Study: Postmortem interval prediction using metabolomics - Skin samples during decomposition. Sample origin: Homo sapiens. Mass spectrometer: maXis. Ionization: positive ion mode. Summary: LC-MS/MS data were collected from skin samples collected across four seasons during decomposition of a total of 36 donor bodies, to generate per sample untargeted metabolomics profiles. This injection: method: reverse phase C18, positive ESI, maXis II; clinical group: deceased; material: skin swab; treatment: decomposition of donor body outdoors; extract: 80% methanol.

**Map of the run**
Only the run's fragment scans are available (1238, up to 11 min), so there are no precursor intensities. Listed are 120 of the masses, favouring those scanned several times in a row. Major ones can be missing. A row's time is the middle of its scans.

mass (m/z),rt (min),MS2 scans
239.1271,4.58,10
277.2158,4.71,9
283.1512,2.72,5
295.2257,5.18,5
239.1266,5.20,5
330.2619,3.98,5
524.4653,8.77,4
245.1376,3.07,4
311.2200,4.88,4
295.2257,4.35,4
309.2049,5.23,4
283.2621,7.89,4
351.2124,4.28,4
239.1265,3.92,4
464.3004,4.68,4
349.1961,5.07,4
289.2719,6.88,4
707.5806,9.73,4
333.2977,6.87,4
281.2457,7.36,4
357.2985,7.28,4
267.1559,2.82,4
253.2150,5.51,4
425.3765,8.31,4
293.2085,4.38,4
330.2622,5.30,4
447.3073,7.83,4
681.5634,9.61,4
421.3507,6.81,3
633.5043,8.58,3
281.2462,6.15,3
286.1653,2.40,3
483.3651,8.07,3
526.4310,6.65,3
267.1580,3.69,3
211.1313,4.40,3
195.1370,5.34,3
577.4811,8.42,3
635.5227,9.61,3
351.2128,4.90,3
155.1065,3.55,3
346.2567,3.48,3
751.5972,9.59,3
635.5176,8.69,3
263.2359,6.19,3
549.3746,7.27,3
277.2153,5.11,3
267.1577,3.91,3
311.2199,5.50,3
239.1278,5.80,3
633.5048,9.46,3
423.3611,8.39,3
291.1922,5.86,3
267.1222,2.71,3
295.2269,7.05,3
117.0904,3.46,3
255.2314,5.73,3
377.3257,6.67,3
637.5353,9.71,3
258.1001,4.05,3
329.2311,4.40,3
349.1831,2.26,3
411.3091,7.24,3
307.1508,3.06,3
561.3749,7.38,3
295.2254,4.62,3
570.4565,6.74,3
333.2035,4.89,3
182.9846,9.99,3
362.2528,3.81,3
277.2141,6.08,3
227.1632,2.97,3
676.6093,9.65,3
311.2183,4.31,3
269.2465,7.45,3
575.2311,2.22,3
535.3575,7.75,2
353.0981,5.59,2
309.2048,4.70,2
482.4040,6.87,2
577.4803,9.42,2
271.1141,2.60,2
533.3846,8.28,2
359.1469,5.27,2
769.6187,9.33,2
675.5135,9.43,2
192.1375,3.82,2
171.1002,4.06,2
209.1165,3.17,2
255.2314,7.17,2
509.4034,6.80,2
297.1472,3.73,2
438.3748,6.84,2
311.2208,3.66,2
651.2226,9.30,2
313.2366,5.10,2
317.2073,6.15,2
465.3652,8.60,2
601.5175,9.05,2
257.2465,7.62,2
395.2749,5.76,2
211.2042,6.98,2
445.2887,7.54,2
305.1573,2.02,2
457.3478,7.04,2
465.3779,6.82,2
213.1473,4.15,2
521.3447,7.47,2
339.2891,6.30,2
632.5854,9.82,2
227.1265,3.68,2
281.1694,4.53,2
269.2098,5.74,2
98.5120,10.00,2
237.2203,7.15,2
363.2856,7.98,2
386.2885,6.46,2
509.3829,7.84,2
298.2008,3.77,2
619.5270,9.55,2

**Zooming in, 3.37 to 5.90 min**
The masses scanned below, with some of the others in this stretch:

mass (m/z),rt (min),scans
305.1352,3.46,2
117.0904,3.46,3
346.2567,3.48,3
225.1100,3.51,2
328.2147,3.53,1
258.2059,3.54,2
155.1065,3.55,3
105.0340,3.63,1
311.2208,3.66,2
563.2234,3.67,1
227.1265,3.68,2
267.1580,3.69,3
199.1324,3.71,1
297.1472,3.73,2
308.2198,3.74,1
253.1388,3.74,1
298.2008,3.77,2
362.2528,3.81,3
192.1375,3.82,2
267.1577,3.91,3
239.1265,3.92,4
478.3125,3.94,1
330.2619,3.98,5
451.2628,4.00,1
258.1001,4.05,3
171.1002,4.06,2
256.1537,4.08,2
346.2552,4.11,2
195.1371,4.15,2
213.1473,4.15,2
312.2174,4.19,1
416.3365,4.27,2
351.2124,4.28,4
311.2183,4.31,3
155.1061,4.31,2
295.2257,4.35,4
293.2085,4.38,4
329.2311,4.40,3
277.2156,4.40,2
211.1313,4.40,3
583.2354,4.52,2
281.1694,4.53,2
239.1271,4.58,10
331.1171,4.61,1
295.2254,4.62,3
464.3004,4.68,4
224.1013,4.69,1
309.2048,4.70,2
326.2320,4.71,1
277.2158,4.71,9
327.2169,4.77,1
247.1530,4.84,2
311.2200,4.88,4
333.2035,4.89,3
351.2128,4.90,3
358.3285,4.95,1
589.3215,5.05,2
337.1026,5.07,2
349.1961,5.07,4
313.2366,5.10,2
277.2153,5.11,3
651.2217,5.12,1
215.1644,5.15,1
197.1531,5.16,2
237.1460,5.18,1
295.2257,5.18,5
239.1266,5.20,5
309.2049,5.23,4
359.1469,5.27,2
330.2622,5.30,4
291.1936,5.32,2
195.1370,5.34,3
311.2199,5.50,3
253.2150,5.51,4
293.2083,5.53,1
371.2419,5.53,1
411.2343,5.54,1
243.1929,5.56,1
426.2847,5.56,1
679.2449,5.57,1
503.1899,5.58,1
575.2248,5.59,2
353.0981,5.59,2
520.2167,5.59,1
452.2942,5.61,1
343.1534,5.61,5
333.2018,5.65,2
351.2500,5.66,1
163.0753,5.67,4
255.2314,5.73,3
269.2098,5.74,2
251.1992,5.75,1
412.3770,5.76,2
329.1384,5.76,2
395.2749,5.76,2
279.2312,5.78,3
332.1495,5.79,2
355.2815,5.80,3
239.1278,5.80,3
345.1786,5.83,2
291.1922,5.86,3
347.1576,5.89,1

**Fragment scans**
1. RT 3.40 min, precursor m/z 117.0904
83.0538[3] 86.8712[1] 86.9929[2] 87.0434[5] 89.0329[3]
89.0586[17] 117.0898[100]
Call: C6H13O2+; most likely C6H12O2 as [M+H]+. No structure assigned.
Peaks:
117.0898 C6H13O2+ precursor
89.0586 C4H9O2+ loss of C2H4
87.0434 C4H7O2+ loss of C2H6
Candidates for C6H12O2 [M+H]+, with the chance of each:
ethyl butanoate, CCCC(=O)OCC (15%)
Ethyl isobutyrate, CCOC(=O)C(C)C (13%)
Butyl acetate, CCCCOC(C)=O (4%)
none of these (68%)

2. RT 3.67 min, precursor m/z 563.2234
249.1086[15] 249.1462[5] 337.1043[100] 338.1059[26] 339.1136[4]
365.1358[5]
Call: Formula candidates: C27H35N2O11+, score 0.09.

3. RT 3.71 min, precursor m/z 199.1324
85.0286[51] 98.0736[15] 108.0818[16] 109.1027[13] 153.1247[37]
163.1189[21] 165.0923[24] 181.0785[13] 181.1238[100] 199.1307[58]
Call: Ion formula C11H19O3+; adduct and structure open.
Peaks:
199.1307 C11H19O3+ precursor
181.1238 C11H17O2+ loss of H2O
165.0923 C10H13O2+
109.1027 C8H13+ loss of C3H6O3
85.0286 C4H5O2+ loss of C7H14O

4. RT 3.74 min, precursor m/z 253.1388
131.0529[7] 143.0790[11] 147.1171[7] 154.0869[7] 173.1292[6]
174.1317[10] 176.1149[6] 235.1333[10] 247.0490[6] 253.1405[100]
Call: Best ion formula, uncertain: C12H22NaO4+. This ion alone may not settle the call.

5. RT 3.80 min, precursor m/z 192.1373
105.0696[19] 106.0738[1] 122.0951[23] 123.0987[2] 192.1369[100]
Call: C12H18NO+; most likely C12H17NO as [M+H]+. No structure assigned.
Peaks:
192.1369 C12H18NO+ precursor
122.0951 C8H12N+ loss of C4H6O
105.0696 C8H9+ loss of C4H9NO
Candidates for C12H17NO [M+H]+, with the chance of each:
N-Phenethylisobutyramide, CC(C)C(=O)NCCc1ccccc1 (24%)
C4 0 N-Acyl 2-phenylethylamine, CCCC(=O)NCCc1ccccc1 (13%)
none of these (63%)

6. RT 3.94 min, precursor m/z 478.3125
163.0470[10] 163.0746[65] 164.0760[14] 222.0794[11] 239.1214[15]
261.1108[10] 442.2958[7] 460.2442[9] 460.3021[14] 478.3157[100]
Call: Best ion formula, uncertain: C27H44NO6+. This scan alone may not settle the call.
Peaks:
478.3157 C27H44NO6+ precursor
460.3021 C27H42NO5+ loss of H2O
442.2958 C27H40NO4+ loss of 2 H2O
261.1108 C15H17O4+
163.0746 C10H11O2+
Candidates for C27H43NO6 [M+H]+, with the chance of each:
Pingbeimine C, CC1CCC2N(C1)CC1C(C(O)CC3(O)C1CC1C3C(O)C(=O)C3CC(O)CCC31C)C2(C)O (10%)
none of these (90%)

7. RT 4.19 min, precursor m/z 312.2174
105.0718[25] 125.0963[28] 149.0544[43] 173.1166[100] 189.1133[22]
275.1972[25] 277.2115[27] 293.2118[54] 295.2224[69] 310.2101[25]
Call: Best ion formula, uncertain: C17H30NO4+. This spectrum alone may not be enough to confirm it. Some main peaks are unassigned, so the spectrum may be mixed.

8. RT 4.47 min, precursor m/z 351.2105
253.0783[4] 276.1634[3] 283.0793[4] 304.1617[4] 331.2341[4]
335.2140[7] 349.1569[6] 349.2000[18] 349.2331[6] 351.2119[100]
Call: Best ion formula, uncertain: C18H32NaO5+. This ion alone may not settle the call.

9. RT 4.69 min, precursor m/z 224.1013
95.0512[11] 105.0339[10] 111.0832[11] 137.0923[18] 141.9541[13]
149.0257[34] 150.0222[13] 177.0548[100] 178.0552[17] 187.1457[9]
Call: Best ion formula, uncertain: C12H15O4+. What was isolated is the M+1 isotope of that ion.

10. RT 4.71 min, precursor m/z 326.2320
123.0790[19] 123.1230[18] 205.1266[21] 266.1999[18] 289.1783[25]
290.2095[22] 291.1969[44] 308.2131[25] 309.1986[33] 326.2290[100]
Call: Best ion formula, uncertain: C18H32NO4+.

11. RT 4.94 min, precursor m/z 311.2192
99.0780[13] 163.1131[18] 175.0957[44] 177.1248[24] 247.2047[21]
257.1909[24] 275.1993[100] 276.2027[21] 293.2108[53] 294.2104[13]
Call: Ion formula C18H31O4+; adduct and structure open. Class: Fatty Acyls.
Peaks:
293.2108 C18H29O3+ loss of H2O
275.1993 C18H27O2+ loss of 2 H2O
257.1909 C18H25O+ loss of 3 H2O
247.2047 C17H27O+ loss of CH2O2 + H2O
175.0957 C8H15O4+ loss of C10H16
163.1131 C11H15O+ loss of C7H16O3

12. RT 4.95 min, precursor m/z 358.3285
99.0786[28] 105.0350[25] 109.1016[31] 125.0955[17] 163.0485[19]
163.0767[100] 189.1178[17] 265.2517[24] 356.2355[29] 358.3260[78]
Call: By mass alone: 109.1016 C8H13+. Formula candidates: C21H44NO3+, score 0.37.

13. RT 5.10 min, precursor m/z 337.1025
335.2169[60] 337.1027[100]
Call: Best ion formula, uncertain: C18H18NaO5+. This ion alone may not settle the call.

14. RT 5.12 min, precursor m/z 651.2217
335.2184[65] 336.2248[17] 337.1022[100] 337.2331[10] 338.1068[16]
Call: Ion formula C36H36NaO10+; adduct and structure open.

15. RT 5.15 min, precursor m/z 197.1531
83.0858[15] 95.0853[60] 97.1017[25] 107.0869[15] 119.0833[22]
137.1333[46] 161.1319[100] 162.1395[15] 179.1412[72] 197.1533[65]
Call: Ion formula C12H21O2+; adduct and structure open.
Peaks:
197.1533 C12H21O2+ precursor
179.1412 C12H19O+ loss of H2O
161.1319 C12H17+ loss of 2 H2O
137.1333 C10H17+ loss of C2H4O2
107.0869 C8H11+ loss of C4H10O2
97.1017 C7H13+ loss of C5H8O2
95.0853 C7H11+ loss of C5H10O2
83.0858 C6H11+ loss of C6H10O2

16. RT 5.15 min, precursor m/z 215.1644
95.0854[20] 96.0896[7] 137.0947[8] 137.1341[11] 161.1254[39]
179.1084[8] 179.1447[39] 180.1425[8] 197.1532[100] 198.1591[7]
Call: C12H23O3+; most likely C12H22O3 as [M+H]+. No structure assigned.
Peaks:
197.1532 C12H21O2+ loss of H2O
179.1447 C12H19O+ loss of 2 H2O
137.1341 C10H17+ loss of C2H6O3
137.0947 C9H13O+
95.0854 C7H11+ loss of C5H12O3

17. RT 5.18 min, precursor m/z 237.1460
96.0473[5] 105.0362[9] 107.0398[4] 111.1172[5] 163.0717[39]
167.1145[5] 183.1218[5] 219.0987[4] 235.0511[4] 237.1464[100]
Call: Appears at about the same time as scan 16, and together they fit one molecule, C12H22O3, as [M+H]+ there and [M+Na]+ here. The ion is then C12H22NaO3+.
Peaks:
237.1464 C12H22NaO3+ precursor
163.0717 C8H12NaO2+ loss of C4H10O
111.1172 C8H15+ loss of C4H7NaO3

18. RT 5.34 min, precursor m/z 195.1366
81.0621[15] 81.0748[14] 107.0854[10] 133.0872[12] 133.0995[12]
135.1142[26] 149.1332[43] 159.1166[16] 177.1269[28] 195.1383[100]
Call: Ion formula C12H19O2+; adduct and structure open. Class: Lactones.
Peaks:
195.1383 C12H19O2+ precursor
177.1269 C12H17O+ loss of H2O
159.1166 C12H15+ loss of 2 H2O
149.1332 C11H17+ loss of CH2O2
133.0995 C10H13+ loss of C2H6O2
107.0854 C8H11+ loss of C4H8O2

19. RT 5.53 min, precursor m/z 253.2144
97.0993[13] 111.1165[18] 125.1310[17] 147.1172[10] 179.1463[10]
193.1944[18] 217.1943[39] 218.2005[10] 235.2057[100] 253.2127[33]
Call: Ion formula C16H29O2+; adduct and structure open.
Peaks:
235.2057 C16H27O+ loss of H2O
217.1943 C16H25+ loss of 2 H2O
193.1944 C14H25+ loss of C2H4O2
125.1310 C9H17+ loss of C7H12O2
111.1165 C8H15+ loss of C8H14O2

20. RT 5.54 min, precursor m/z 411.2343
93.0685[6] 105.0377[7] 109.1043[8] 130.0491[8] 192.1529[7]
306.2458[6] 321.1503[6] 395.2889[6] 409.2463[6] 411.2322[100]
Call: Ion formula C20H36NaO7+; adduct and structure open. This ion alone may not settle the call.

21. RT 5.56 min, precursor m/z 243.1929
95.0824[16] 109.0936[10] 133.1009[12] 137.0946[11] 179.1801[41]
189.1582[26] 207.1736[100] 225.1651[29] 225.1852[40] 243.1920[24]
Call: Best ion formula, uncertain: C14H27O3+.
Peaks:
225.1852 C14H25O2+ loss of H2O
207.1736 C14H23O+ loss of 2 H2O
179.1801 C13H23+ loss of CH2O2 + H2O
133.1009 C10H13+
Candidates for C14H26O3 [M+H]+, with the chance of each:
6-Ketomyristic acid, CCCCCCCCC(=O)CCCCC(=O)O (12%)
3-(4-hydroxybutyl)-6-pentyloxan-2-one, CCCCCC1CCC(CCCCO)C(=O)O1 (6%)
3-decyl-5-hydroxyoxolan-2-one, CCCCCCCCCCC1CC(O)OC1=O (4%)
none of these (78%)

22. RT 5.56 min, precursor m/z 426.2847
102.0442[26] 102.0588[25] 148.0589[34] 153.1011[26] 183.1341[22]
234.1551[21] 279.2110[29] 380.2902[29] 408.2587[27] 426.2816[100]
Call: Best ion formula, uncertain: C23H40NO6+. This scan alone may not settle the call. Some main peaks are unassigned, so the spectrum may be mixed.

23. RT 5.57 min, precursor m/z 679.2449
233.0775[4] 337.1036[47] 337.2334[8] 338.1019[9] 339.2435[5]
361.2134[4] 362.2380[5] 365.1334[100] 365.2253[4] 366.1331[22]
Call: Best ion formula, uncertain: C38H40NaO10+. This ion alone may not settle the call.
Peaks:
233.0775 C11H14NaO4+

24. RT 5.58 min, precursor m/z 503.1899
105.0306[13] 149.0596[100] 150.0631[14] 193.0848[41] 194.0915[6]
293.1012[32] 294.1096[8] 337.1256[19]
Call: C26H31O10+; most likely C26H30O10 as [M+H]+. No structure assigned.
Peaks:
293.1012 C15H17O6+
193.0848 C11H13O3+
149.0596 C9H9O2+
Candidates for C26H30O10 [M+H]+, with the chance of each:
O=C(CCC(=O)OCCOCCOC(=O)c1ccccc1)OCCOCCOC(=O)c1ccccc1 (in silico) (22%)
none of these (78%)

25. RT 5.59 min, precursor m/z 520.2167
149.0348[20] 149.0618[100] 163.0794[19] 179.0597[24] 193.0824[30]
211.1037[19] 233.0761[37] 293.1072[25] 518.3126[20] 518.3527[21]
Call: Comes out with scan 24, and together they fit one molecule, C26H30O10, as [M+H]+ there and [M+NH4]+ here. That would make the ion C26H34NO10+.

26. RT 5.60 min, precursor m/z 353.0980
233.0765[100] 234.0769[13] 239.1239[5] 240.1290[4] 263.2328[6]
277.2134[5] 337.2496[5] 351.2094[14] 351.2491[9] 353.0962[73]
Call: C18H18NaO6+; most likely C18H18O6 as [M+Na]+. No structure assigned. This scan alone may not settle the call.
Peaks:
353.0962 C18H18NaO6+ precursor
233.0765 C11H14NaO4+ loss of C7H4O2
Candidates for C18H18O6 [M+Na]+, with the chance of each:
O=C(OCCOCCOC(=O)c1ccccc1O)c1ccccc1 (in silico) (18%)
none of these (82%)

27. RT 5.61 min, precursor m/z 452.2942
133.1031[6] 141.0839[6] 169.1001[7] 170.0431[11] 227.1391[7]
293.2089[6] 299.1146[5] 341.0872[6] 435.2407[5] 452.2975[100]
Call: Best ion formula, uncertain: C23H43NNaO6+. This ion alone may not settle the call.

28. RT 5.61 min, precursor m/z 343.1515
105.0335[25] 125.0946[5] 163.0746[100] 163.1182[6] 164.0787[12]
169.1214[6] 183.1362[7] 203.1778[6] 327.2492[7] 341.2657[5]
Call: [M+H]+ of C20H22O5; probably Di(propylene glycol) dibenzoate, CC(COCC(C)OC(=O)c1ccccc1)OC(=O)c1ccccc1 or a near isomer.
Peaks:
169.1214 C10H17O2+ loss of C10H6O3
163.0746 C10H11O2+ loss of C10H12O3
125.0946 C8H13O+
105.0335 C7H5O+
Candidates for C20H22O5 [M+H]+, with the chance of each:
Di(propylene glycol) dibenzoate, CC(COCC(C)OC(=O)c1ccccc1)OC(=O)c1ccccc1 (46%)
2-(2-benzoyloxypropoxy)propyl benzoate, CC(COC(=O)c1ccccc1)OCC(C)OC(=O)c1ccccc1 (8%)
3-(3-benzoyloxypropoxy)propyl benzoate, O=C(OCCCOCCCOC(=O)c1ccccc1)c1ccccc1 (5%)
none of these (41%)

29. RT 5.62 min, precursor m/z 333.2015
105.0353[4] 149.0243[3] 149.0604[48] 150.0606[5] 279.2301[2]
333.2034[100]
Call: Best ion formula, uncertain: C20H29O4+. This scan alone may not settle the call.
Peaks:
333.2034 C20H29O4+ precursor
149.0604 C9H9O2+ loss of C11H20O2
149.0243 C8H5O3+ loss of C12H24O
105.0353 C7H5O+

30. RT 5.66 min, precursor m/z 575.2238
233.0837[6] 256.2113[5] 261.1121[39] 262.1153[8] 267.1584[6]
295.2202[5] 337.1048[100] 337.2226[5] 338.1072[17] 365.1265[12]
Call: C31H36NaO9+; most likely C31H36O9 as [M+Na]+. No structure assigned. This scan alone may not settle the call.
Peaks:
365.1265 C18H21O8+

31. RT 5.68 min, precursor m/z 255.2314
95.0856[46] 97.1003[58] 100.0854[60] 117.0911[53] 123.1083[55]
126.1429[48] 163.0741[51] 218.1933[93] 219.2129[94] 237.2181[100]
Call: Best ion formula, uncertain: C16H31O2+. Some main peaks are unassigned, so the spectrum may be mixed.

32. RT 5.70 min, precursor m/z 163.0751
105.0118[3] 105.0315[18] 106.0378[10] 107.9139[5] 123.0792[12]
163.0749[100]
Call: Best ion formula, uncertain: C10H11O2+. May be an in-source fragment.

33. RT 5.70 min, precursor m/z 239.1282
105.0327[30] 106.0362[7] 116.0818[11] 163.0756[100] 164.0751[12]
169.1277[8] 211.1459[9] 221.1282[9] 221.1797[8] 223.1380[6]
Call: C13H19O4+; most likely C13H18O4 as [M+H]+. No structure assigned. This scan alone may not settle the call.
Peaks:
163.0756 C10H11O2+ loss of C3H8O2
105.0327 C7H5O+ loss of C6H14O3
Candidates for C13H18O4 [M+H]+, with the chance of each:
1-(2-hydroxypropoxy)propan-2-yl benzoate, CC(O)COCC(C)OC(=O)c1ccccc1 (17%)
1-(1-hydroxypropan-2-yloxy)propan-2-yl benzoate, CC(CO)OCC(C)OC(=O)c1ccccc1 (8%)
2-(2-hydroxypropoxy)propyl benzoate, CC(O)COC(C)COC(=O)c1ccccc1 (8%)
3-(3-hydroxypropoxy)propyl benzoate, O=C(OCCCOCCCO)c1ccccc1 (5%)
2-(1-hydroxypropan-2-yloxy)propyl benzoate, CC(CO)OC(C)COC(=O)c1ccccc1 (4%)
none of these (58%)

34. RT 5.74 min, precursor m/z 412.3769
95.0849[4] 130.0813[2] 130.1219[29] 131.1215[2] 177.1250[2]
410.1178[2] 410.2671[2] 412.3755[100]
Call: Best ion formula, uncertain: C25H50NO3+.
Peaks:
412.3755 C25H50NO3+ precursor
130.1219 C7H16NO+
95.0849 C7H11+

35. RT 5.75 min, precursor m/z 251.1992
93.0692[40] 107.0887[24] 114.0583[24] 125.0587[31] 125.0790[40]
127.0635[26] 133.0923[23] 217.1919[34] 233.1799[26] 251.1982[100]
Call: Best ion formula, uncertain: C16H27O2+. This scan alone may not settle the call. Some main peaks are unassigned, so the spectrum may be mixed.

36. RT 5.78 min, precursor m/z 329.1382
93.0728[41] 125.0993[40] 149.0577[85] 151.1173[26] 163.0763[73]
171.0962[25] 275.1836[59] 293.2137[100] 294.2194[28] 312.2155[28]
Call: Best ion formula, uncertain: C19H21O5+. This scan alone may not settle the call. Some main peaks are unassigned, so the spectrum may be mixed.

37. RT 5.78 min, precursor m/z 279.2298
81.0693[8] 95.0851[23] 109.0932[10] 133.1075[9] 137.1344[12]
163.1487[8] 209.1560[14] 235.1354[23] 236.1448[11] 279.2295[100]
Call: Ion formula C18H31O2+; adduct and structure open. This scan alone may not settle the call.

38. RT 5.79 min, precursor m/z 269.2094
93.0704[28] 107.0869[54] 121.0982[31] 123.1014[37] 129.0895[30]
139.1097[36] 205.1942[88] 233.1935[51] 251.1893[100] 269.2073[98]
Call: Precursor loses CH2O2 + H2O to 205.1942. By mass alone: 93.0704 C7H9+.

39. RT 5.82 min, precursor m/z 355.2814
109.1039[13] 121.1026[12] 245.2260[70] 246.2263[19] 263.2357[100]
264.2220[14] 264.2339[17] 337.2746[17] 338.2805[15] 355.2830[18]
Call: Likely the lipid MG 18:2 (C21H38O4, [M+H]+).
Peaks:
355.2830 C21H39O4+ precursor
337.2746 C21H37O3+ loss of H2O
263.2357 C18H31O+ loss of C3H8O3
245.2260 C18H29+
121.1026 C9H13+

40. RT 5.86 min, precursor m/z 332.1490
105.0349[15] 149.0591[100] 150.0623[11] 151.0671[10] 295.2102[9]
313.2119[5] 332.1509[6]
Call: Best ion formula, uncertain: C18H22NO5+.
Peaks:
332.1509 C18H22NO5+ precursor
149.0591 C9H9O2+ loss of C9H13NO3
105.0349 C7H5O+

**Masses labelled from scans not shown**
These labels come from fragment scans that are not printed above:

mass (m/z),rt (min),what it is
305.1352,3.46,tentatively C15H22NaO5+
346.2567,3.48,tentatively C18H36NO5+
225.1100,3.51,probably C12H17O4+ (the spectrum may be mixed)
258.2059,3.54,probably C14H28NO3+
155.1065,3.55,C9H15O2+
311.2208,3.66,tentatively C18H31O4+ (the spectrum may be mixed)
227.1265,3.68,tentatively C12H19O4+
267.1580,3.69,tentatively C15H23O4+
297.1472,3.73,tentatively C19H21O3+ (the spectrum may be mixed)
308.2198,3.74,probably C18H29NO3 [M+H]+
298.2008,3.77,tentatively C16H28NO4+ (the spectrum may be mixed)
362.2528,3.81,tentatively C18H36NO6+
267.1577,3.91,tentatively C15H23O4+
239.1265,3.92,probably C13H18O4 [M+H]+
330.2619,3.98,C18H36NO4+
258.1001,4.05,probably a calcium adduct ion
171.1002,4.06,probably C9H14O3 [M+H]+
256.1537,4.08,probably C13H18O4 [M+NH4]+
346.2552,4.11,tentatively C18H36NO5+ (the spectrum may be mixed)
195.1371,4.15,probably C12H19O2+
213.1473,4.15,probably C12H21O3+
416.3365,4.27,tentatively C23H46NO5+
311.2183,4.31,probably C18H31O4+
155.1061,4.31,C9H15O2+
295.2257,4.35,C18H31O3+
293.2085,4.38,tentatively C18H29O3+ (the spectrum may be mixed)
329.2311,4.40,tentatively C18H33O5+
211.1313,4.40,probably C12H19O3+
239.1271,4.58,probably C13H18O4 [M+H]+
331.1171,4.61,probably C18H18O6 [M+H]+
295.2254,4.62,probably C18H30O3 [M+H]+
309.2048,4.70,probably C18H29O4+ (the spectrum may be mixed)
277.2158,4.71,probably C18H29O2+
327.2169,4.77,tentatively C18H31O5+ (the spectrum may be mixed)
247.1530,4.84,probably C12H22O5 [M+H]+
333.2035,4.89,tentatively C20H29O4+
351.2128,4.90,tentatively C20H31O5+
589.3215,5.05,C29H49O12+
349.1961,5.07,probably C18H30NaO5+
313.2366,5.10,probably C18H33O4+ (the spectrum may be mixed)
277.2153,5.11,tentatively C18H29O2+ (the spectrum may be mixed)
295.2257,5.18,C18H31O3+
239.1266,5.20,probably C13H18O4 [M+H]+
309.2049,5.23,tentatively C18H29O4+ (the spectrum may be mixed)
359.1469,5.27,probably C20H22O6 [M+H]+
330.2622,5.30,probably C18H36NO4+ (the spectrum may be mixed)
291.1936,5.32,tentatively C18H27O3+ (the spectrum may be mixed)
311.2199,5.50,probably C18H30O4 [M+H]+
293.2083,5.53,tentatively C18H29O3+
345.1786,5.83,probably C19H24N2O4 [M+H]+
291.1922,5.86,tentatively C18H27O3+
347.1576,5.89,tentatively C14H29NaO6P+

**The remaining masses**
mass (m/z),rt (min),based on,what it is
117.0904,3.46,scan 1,probably C6H12O2 [M+H]+
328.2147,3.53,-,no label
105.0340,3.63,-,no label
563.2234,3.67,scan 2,no label
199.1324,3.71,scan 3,C11H19O3+
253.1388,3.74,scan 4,tentatively C12H22NaO4+
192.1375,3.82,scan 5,probably C12H17NO [M+H]+
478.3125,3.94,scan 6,tentatively C27H44NO6+
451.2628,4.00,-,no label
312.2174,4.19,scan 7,tentatively C17H30NO4+ (the spectrum may be mixed)
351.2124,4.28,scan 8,tentatively C18H32NaO5+
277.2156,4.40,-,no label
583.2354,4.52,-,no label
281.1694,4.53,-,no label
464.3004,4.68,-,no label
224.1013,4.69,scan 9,perhaps an isotope peak of C12H15O4+
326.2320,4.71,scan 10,tentatively C18H32NO4+
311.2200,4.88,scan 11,C18H31O4+
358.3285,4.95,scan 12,no label
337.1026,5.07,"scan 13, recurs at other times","tentatively C18H18NaO5+ (perhaps background, or a peak's tail)"
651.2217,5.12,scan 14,C36H36NaO10+
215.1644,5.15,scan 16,probably C12H22O3 [M+H]+
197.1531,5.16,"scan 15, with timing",probably [M+H-H2O]+ of the molecule that gives 215.1644 (C12H22O3)
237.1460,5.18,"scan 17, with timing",probably [M+Na]+ of the molecule that gives 215.1644 (C12H22O3)
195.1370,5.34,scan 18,C12H19O2+
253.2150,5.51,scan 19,C16H29O2+
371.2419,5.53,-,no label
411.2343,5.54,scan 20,probably C20H36NaO7+
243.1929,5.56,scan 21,tentatively C14H27O3+
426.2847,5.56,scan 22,tentatively C23H40NO6+ (the spectrum may be mixed)
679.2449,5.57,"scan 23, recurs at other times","tentatively C38H40NaO10+ (perhaps background, or a peak's tail)"
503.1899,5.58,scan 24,probably C26H30O10 [M+H]+
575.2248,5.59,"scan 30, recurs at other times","probably C31H36O9 [M+Na]+ (perhaps background, or a peak's tail)"
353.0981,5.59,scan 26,probably C18H18O6 [M+Na]+
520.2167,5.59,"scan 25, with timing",probably [M+NH4]+ of the molecule that gives 503.1899 (C26H30O10)
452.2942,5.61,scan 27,tentatively C23H43NNaO6+
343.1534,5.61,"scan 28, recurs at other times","likely Di(propylene glycol) dibenzoate or an isomer, C20H22O5 [M+H]+, usually a lab contaminant (perhaps background, or a peak's tail)"
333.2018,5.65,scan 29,tentatively C20H29O4+
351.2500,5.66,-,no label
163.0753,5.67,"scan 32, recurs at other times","tentatively C10H11O2+ (perhaps background, or a peak's tail)"
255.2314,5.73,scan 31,tentatively C16H31O2+ (the spectrum may be mixed)
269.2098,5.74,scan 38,no label
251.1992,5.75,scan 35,tentatively C16H27O2+ (the spectrum may be mixed)
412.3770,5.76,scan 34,tentatively C25H50NO3+
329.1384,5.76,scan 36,tentatively C19H21O5+ (the spectrum may be mixed)
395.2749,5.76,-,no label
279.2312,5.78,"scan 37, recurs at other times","probably C18H31O2+ (perhaps background, or a peak's tail)"
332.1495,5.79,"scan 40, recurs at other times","tentatively C18H22NO5+ (perhaps background, or a peak's tail)"
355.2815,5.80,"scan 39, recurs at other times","likely MG 18:2, C21H38O4 [M+H]+ (perhaps background, or a peak's tail)"
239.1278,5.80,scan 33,probably C13H18O4 [M+H]+

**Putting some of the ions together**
- At 5.15 min, 3 masses probably come from one molecule, C12H22O3: 215.1644 [M+H]+, 237.1460 [M+Na]+ and 197.1531 [M+H-H2O]+.
- At 5.58 min, 2 masses probably come from one molecule, C26H30O10: 503.1899 [M+H]+ and 520.2167 [M+NH4]+.